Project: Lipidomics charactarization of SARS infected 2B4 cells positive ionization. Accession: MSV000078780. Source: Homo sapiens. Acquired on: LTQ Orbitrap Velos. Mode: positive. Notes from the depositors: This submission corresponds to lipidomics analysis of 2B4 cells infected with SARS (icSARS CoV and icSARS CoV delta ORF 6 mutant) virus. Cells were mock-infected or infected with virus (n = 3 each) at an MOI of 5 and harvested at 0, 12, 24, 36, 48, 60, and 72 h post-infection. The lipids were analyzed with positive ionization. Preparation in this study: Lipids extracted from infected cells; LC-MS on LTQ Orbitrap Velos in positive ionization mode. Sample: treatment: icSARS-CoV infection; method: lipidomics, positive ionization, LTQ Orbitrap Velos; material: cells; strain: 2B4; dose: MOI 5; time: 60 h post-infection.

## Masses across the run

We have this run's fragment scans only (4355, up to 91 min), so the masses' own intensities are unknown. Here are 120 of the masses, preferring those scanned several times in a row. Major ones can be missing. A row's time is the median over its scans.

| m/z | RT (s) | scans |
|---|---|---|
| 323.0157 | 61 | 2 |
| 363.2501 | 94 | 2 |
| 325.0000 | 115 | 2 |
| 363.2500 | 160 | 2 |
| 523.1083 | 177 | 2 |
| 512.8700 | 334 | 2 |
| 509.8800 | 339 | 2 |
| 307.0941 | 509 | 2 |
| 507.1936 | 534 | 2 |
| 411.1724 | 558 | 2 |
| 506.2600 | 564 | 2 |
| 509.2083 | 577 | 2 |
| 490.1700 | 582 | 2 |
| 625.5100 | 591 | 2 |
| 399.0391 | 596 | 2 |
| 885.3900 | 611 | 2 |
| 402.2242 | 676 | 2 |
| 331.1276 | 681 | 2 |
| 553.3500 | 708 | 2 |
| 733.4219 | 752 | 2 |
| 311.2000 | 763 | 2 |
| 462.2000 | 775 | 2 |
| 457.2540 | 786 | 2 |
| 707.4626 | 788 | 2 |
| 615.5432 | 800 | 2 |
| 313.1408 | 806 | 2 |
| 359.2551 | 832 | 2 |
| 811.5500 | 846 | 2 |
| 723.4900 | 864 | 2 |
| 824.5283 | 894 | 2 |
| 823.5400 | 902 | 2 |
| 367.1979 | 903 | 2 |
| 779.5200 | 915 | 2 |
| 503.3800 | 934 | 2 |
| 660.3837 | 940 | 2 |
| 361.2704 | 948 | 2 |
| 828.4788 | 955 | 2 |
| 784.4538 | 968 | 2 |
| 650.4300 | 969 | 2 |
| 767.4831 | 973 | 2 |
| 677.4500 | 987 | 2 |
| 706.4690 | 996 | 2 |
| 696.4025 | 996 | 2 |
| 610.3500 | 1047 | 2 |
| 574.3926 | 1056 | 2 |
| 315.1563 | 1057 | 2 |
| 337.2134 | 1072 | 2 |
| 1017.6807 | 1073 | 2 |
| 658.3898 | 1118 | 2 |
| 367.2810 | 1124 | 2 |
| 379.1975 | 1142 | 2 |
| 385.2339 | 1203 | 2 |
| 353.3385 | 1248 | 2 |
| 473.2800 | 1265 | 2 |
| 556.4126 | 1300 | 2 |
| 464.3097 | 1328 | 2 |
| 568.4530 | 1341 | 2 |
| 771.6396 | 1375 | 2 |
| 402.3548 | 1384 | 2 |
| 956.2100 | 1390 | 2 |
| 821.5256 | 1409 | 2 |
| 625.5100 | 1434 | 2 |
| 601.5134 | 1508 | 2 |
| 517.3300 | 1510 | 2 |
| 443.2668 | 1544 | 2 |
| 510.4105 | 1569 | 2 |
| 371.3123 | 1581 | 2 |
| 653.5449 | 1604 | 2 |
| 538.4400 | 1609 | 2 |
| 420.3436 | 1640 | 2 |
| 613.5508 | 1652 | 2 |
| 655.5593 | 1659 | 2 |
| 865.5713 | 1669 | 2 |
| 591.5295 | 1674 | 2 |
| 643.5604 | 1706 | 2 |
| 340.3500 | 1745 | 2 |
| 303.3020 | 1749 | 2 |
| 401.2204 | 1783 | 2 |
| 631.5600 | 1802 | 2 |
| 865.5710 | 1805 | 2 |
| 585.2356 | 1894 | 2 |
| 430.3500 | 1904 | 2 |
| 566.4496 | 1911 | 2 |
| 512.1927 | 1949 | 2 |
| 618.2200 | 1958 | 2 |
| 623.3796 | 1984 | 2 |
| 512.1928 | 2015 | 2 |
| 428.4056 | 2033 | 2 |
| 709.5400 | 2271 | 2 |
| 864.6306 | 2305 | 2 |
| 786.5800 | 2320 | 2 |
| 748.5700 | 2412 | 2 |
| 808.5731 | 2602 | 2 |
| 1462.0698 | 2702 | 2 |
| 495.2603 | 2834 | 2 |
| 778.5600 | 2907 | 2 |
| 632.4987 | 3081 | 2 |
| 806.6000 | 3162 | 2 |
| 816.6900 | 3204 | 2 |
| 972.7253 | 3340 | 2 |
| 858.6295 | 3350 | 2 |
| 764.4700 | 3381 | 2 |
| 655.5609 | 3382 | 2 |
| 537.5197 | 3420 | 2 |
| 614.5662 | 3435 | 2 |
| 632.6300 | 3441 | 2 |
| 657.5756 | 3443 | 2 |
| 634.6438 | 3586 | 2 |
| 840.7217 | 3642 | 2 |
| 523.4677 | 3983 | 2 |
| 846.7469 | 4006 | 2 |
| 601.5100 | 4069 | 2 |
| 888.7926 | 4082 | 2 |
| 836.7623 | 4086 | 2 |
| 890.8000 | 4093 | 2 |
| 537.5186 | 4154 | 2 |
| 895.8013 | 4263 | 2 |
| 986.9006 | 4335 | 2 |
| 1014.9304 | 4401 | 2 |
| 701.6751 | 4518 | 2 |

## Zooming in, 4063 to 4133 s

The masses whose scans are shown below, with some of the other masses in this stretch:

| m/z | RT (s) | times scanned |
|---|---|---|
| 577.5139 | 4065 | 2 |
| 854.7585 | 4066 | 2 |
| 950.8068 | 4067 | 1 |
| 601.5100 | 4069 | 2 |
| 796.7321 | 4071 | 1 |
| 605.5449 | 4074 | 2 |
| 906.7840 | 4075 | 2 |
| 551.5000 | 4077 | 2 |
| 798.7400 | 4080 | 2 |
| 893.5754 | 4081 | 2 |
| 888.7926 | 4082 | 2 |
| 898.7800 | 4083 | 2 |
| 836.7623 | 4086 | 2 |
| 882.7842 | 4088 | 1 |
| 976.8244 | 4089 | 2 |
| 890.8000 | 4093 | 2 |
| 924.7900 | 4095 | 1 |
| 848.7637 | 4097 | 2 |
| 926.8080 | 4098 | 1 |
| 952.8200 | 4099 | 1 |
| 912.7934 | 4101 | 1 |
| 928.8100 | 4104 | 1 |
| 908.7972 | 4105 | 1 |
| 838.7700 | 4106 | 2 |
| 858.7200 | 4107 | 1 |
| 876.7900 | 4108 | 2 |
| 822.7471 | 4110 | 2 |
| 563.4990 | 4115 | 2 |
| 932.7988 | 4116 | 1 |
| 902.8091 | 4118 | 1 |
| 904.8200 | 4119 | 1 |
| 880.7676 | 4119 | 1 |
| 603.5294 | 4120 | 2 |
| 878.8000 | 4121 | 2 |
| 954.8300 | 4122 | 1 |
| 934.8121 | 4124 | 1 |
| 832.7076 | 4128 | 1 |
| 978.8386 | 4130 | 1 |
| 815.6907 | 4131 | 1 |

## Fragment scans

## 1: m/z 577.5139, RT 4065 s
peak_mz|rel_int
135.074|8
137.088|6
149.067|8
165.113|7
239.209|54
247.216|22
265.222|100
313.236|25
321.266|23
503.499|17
Ion formula C37H69O4+; adduct and structure open. This scan alone may not settle the call.

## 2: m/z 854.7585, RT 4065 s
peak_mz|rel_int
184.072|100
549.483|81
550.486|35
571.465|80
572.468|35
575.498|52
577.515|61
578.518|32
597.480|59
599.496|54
No formula scored well. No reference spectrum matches.

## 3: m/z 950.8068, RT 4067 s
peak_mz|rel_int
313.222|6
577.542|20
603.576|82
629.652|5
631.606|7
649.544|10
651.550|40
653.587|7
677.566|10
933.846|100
Ion formula probably C61H108NO6+. This scan alone may not settle the call.

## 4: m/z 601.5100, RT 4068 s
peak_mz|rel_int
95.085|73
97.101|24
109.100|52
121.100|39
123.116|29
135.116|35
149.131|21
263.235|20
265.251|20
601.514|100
Fragments with one fitting formula: 149.131 C11H17+, 135.116 C10H15+, 123.116 C9H15+, 121.100 C9H13+, 109.100 C8H13+, 97.101 C7H13+, 95.085 C7H11+. No formula scored well. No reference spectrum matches.

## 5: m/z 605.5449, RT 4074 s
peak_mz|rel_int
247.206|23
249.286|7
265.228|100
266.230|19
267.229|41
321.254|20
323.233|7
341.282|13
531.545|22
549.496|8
Ion formula probably C39H73O4+. This scan alone may not settle the call.

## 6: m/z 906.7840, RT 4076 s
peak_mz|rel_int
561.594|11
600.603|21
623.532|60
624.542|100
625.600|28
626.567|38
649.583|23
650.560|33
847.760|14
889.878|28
Ion formula probably C59H104NO5+. Another ion of the same compound would help confirm this. Confidence 0.51.
Assigned peaks: 650.560 C44H74O3+• | 626.567 C38H76NO5+ | 624.542 C42H72O3+• | 600.603 C41H78NO+ | 561.594 C39H77O+

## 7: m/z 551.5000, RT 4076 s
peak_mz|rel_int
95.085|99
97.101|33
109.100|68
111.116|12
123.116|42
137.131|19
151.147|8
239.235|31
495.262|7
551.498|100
Ion formula C35H67O4+; adduct and structure open. Confidence 1.00. Class: Glycerolipids.
Assigned peaks: 551.498 C35H67O4+ (precursor) | 239.235 C16H31O+ | 151.147 C11H19+ | 137.131 C10H17+ | 123.116 C9H15+ | 111.116 C8H15+ | 109.100 C8H13+ | 97.101 C7H13+ | 95.085 C7H11+

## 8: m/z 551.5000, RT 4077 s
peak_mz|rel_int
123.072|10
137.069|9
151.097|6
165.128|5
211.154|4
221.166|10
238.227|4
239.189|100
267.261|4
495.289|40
Ion formula C35H67O4+; adduct and structure open. This scan alone may not settle the call.

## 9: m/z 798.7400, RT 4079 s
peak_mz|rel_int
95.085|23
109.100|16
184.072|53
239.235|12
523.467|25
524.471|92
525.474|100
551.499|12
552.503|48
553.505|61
Fragments with one fitting formula: 109.100 C8H13+, 95.085 C7H11+. No formula scored well. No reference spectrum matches.

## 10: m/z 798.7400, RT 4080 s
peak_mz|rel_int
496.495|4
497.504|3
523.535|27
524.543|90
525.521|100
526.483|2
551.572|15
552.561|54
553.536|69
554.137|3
Ion formula probably C49H98NO6+. The selected precursor is its M+2 isotope peak.

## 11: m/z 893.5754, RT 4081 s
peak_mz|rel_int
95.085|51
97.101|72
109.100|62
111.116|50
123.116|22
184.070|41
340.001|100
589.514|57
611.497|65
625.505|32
Fragments with one fitting formula: 123.116 C9H15+, 111.116 C8H15+, 109.100 C8H13+, 97.101 C7H13+, 95.085 C7H11+. No formula scored well. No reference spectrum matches.

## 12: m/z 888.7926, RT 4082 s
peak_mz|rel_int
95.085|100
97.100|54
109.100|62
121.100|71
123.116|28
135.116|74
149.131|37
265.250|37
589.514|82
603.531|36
[M+NH4]+ of TG 53:3, C56H102O6 (rule-based lipid annotation). Sum composition; the individual chains are not resolved.
Assigned peaks: 603.531 C39H71O4+ | 589.514 C38H69O4+ | 265.250 C18H33O+ | 149.131 C11H17+ | 135.116 C10H15+ | 123.116 C9H15+ | 121.100 C9H13+ | 109.100 C8H13+ | 97.100 C7H13+ | 95.085 C7H11+

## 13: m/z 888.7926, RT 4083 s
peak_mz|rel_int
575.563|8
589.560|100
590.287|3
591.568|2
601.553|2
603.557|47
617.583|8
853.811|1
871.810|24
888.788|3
Ion formula probably C56H106NO6+. This scan alone may not settle the call.

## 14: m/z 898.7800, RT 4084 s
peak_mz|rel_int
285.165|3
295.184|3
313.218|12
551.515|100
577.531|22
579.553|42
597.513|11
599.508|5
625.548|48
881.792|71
Ion formula probably C57H104NO6+. Confidence 0.90. Class: Glycerolipids. This scan alone may not settle the call.
Assigned peaks: 577.531 C41H69O+ | 551.515 C39H67O+

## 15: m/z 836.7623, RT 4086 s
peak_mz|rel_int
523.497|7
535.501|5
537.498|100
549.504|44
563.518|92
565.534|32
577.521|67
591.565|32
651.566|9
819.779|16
Ion formula probably C52H102NO6+. This scan alone may not settle the call.

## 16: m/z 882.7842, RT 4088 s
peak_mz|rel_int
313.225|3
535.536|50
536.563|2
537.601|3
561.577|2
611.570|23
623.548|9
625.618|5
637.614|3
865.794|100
Ion formula probably C57H104NO5+. This scan alone may not settle the call.

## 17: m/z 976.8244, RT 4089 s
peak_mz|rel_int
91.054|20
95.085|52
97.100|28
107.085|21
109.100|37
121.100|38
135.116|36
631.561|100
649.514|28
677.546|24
Level 3: TG 60:8 | C63H106O6 | [M+NH4]+. Sum composition; the individual chains are not resolved.
Assigned peaks: 677.546 C45H73O4+ | 649.514 C43H69O4+ | 631.561 C41H75O4+ | 135.116 C10H15+ | 121.100 C9H13+ | 109.100 C8H13+ | 107.085 C8H11+ | 97.100 C7H13+ | 95.085 C7H11+ | 91.054 C7H7+

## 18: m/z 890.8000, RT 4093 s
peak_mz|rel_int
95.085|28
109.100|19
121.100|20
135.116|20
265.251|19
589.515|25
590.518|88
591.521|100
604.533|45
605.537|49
Ion formula probably C56H106NO6+. The selected precursor is its M+2 isotope peak.

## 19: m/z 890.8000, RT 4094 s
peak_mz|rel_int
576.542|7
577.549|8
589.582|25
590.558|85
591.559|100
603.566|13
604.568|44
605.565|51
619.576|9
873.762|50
Ion formula probably C56H106NO6+. The selected precursor is its M+2 isotope peak.

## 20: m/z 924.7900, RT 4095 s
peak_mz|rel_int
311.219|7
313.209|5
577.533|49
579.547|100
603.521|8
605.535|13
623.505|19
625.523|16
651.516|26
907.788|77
Ion formula C59H106NO6+; adduct and structure open. Confidence 0.97.
Assigned peaks: 907.788 C59H105NO5+• | 651.516 C42H69NO4+• | 623.505 C37H69NO6+• | 605.535 C38H71NO4+• | 579.547 C41H71O+ | 311.219 C18H31O4+

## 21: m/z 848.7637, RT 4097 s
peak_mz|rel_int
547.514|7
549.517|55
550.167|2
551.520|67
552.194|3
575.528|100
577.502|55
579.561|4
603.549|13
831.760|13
Ion formula C53H102NO6+; adduct and structure open. This scan alone may not settle the call.

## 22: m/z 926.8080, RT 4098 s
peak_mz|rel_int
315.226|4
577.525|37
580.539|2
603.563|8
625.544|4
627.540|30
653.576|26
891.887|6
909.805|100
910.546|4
Ion formula probably C59H108NO6+. This scan alone may not settle the call. Confidence 0.72.
Assigned peaks: 909.805 C59H107NO5+•

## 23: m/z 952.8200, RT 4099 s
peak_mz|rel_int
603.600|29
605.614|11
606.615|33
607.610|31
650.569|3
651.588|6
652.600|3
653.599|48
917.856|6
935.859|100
Ion formula probably C61H110NO6+. This scan alone may not settle the call.

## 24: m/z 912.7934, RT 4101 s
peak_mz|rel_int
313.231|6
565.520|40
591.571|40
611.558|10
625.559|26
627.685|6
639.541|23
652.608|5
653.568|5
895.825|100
Ion formula probably C58H106NO6+. Confidence 0.74.
Assigned peaks: 653.568 C40H77O6+ | 591.571 C42H73N+• | 565.520 C39H67NO+•

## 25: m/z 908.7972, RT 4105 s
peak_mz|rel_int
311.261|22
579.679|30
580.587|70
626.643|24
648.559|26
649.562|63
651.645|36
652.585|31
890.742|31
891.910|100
Ion formula probably C59H106NO5+. This scan alone may not settle the call.

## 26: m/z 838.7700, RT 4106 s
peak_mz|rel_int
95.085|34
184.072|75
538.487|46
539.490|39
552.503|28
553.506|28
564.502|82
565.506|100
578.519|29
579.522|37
Fragments with one fitting formula: 95.085 C7H11+. No formula scored well. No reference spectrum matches.

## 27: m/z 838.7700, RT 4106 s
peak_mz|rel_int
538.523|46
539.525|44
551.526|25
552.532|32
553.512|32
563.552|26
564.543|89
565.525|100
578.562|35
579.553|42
Ion formula probably C52H102NO6+. The selected precursor is its M+2 isotope peak.

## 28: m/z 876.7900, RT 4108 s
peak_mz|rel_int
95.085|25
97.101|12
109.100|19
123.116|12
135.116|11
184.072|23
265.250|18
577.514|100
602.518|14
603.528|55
Level 3: TG 52:2 | C55H102O6 | [M+NH4]+.
Assigned peaks: 603.528 C39H71O4+ | 577.514 C37H69O4+ | 265.250 C18H33O+ | 135.116 C10H15+ | 123.116 C9H15+ | 109.100 C8H13+ | 97.101 C7H13+ | 95.085 C7H11+

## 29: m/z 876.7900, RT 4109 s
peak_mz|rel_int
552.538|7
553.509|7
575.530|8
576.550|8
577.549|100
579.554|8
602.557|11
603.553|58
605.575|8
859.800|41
Ion formula probably C55H106NO6+.
Assigned peaks: 603.553 C36H75O6+ | 602.557 C40H74O3+• | 577.549 C38H73O3+

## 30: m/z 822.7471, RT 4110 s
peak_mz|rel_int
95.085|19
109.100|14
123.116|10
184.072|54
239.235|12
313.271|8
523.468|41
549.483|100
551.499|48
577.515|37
Lipid: TG 48:1 (C51H96O6, [M+NH4]+).
Assigned peaks: 577.515 C37H69O4+ | 551.499 C35H67O4+ | 549.483 C35H65O4+ | 523.468 C33H63O4+ | 313.271 C19H37O3+ | 239.235 C16H31O+ | 123.116 C9H15+ | 109.100 C8H13+ | 95.085 C7H11+

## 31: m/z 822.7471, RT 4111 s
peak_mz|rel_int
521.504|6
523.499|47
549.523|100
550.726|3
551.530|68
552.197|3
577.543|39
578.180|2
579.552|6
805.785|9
Ion formula C51H100NO6+; adduct and structure open. This scan alone may not settle the call.

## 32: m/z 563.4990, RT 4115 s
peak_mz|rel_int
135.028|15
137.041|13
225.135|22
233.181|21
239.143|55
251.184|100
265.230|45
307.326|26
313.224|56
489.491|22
Ion formula C36H67O4+; adduct and structure open. This scan alone may not settle the call.

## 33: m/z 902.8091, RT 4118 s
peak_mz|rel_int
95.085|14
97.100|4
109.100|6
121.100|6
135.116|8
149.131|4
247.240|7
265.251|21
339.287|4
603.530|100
triacylglycerol; TG 54:3; C57H104O6; [M+NH4]+.
Assigned peaks: 603.530 C39H71O4+ | 339.287 C21H39O3+ | 265.251 C18H33O+ | 247.240 C18H31+ | 149.131 C11H17+ | 135.116 C10H15+ | 121.100 C9H13+ | 109.100 C8H13+ | 97.100 C7H13+ | 95.085 C7H11+

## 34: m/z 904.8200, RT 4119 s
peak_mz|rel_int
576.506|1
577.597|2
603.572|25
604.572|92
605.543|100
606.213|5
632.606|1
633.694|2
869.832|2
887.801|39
Ion formula probably C57H108NO6+. The selected precursor is its M+2 isotope peak.

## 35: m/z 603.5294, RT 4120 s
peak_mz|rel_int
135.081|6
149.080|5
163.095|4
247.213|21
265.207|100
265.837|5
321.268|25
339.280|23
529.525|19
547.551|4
Ion formula probably C39H71O4+. Some main peaks are unassigned, so the spectrum may be mixed.

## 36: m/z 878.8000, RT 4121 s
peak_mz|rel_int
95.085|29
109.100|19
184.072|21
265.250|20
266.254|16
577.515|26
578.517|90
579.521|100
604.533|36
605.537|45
Ion formula probably C55H106NO6+. The selected precursor is its M+2 isotope peak.

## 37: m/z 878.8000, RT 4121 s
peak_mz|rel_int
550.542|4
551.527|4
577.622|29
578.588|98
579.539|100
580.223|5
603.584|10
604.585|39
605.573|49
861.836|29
Ion formula probably C55H106NO6+. The selected precursor is its M+2 isotope peak.

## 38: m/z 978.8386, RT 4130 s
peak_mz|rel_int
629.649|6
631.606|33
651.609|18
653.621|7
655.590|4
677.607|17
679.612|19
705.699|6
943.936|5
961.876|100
Ion formula probably C63H112NO6+. This scan alone may not settle the call. Some main peaks are unassigned, so the spectrum may be mixed.

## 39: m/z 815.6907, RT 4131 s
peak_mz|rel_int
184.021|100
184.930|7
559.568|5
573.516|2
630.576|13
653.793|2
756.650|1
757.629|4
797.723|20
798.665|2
Ion formula probably C47H96N2O6P+. Some main peaks are unassigned, so the spectrum may be mixed.

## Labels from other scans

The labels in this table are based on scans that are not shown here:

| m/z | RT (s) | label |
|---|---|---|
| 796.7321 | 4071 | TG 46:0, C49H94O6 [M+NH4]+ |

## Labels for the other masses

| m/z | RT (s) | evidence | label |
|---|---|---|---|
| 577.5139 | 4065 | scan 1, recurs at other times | probably C37H69O4+ (perhaps background, or a peak's tail) |
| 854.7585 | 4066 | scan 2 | unknown |
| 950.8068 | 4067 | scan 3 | tentatively C61H108NO6+ |
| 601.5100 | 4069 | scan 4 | unknown |
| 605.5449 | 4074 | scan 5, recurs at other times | tentatively C39H73O4+ (perhaps background, or a peak's tail) |
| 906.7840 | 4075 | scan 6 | tentatively C59H104NO5+ |
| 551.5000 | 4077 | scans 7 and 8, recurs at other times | C35H67O4+ (perhaps background, or a peak's tail) |
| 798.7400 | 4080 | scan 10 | perhaps an isotope peak of C49H98NO6+ |
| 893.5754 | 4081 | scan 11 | unknown |
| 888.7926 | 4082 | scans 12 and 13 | TG 53:3, C56H102O6 [M+NH4]+ |
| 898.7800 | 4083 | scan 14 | tentatively C57H104NO6+ |
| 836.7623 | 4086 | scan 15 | tentatively C52H102NO6+ |
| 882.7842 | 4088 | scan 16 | tentatively C57H104NO5+ |
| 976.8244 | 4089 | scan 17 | TG 60:8, C63H106O6 [M+NH4]+ |
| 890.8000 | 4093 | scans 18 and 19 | perhaps an isotope peak of C56H106NO6+ |
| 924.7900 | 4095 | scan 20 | C59H106NO6+ |
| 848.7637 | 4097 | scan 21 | probably C53H102NO6+ |
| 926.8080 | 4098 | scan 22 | tentatively C59H108NO6+ |
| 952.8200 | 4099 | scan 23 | tentatively C61H110NO6+ |
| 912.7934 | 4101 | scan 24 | tentatively C58H106NO6+ |
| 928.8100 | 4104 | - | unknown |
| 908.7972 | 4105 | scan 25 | tentatively C59H106NO5+ |
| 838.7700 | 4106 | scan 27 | perhaps an isotope peak of C52H102NO6+ |
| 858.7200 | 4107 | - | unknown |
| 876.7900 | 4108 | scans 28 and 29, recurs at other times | TG 52:2, C55H102O6 [M+NH4]+ (perhaps background, or a peak's tail) |
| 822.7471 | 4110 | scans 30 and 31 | TG 48:1, C51H96O6 [M+NH4]+ |
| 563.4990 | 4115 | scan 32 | probably C36H67O4+ |
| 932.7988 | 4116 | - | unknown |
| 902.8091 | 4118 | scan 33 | TG 54:3, C57H104O6 [M+NH4]+ |
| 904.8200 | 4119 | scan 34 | perhaps an isotope peak of C57H108NO6+ |
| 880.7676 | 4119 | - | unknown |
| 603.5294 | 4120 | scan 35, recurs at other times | tentatively C39H71O4+ (the spectrum may be mixed) (perhaps background, or a peak's tail) |
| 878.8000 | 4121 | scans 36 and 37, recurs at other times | perhaps an isotope peak of C55H106NO6+ (perhaps background, or a peak's tail) |
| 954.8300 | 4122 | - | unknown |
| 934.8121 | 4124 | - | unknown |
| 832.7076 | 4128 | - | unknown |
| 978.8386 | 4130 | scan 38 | tentatively C63H112NO6+ (the spectrum may be mixed) |
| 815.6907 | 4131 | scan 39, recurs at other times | tentatively C47H96N2O6P+ (the spectrum may be mixed) (perhaps background, or a peak's tail) |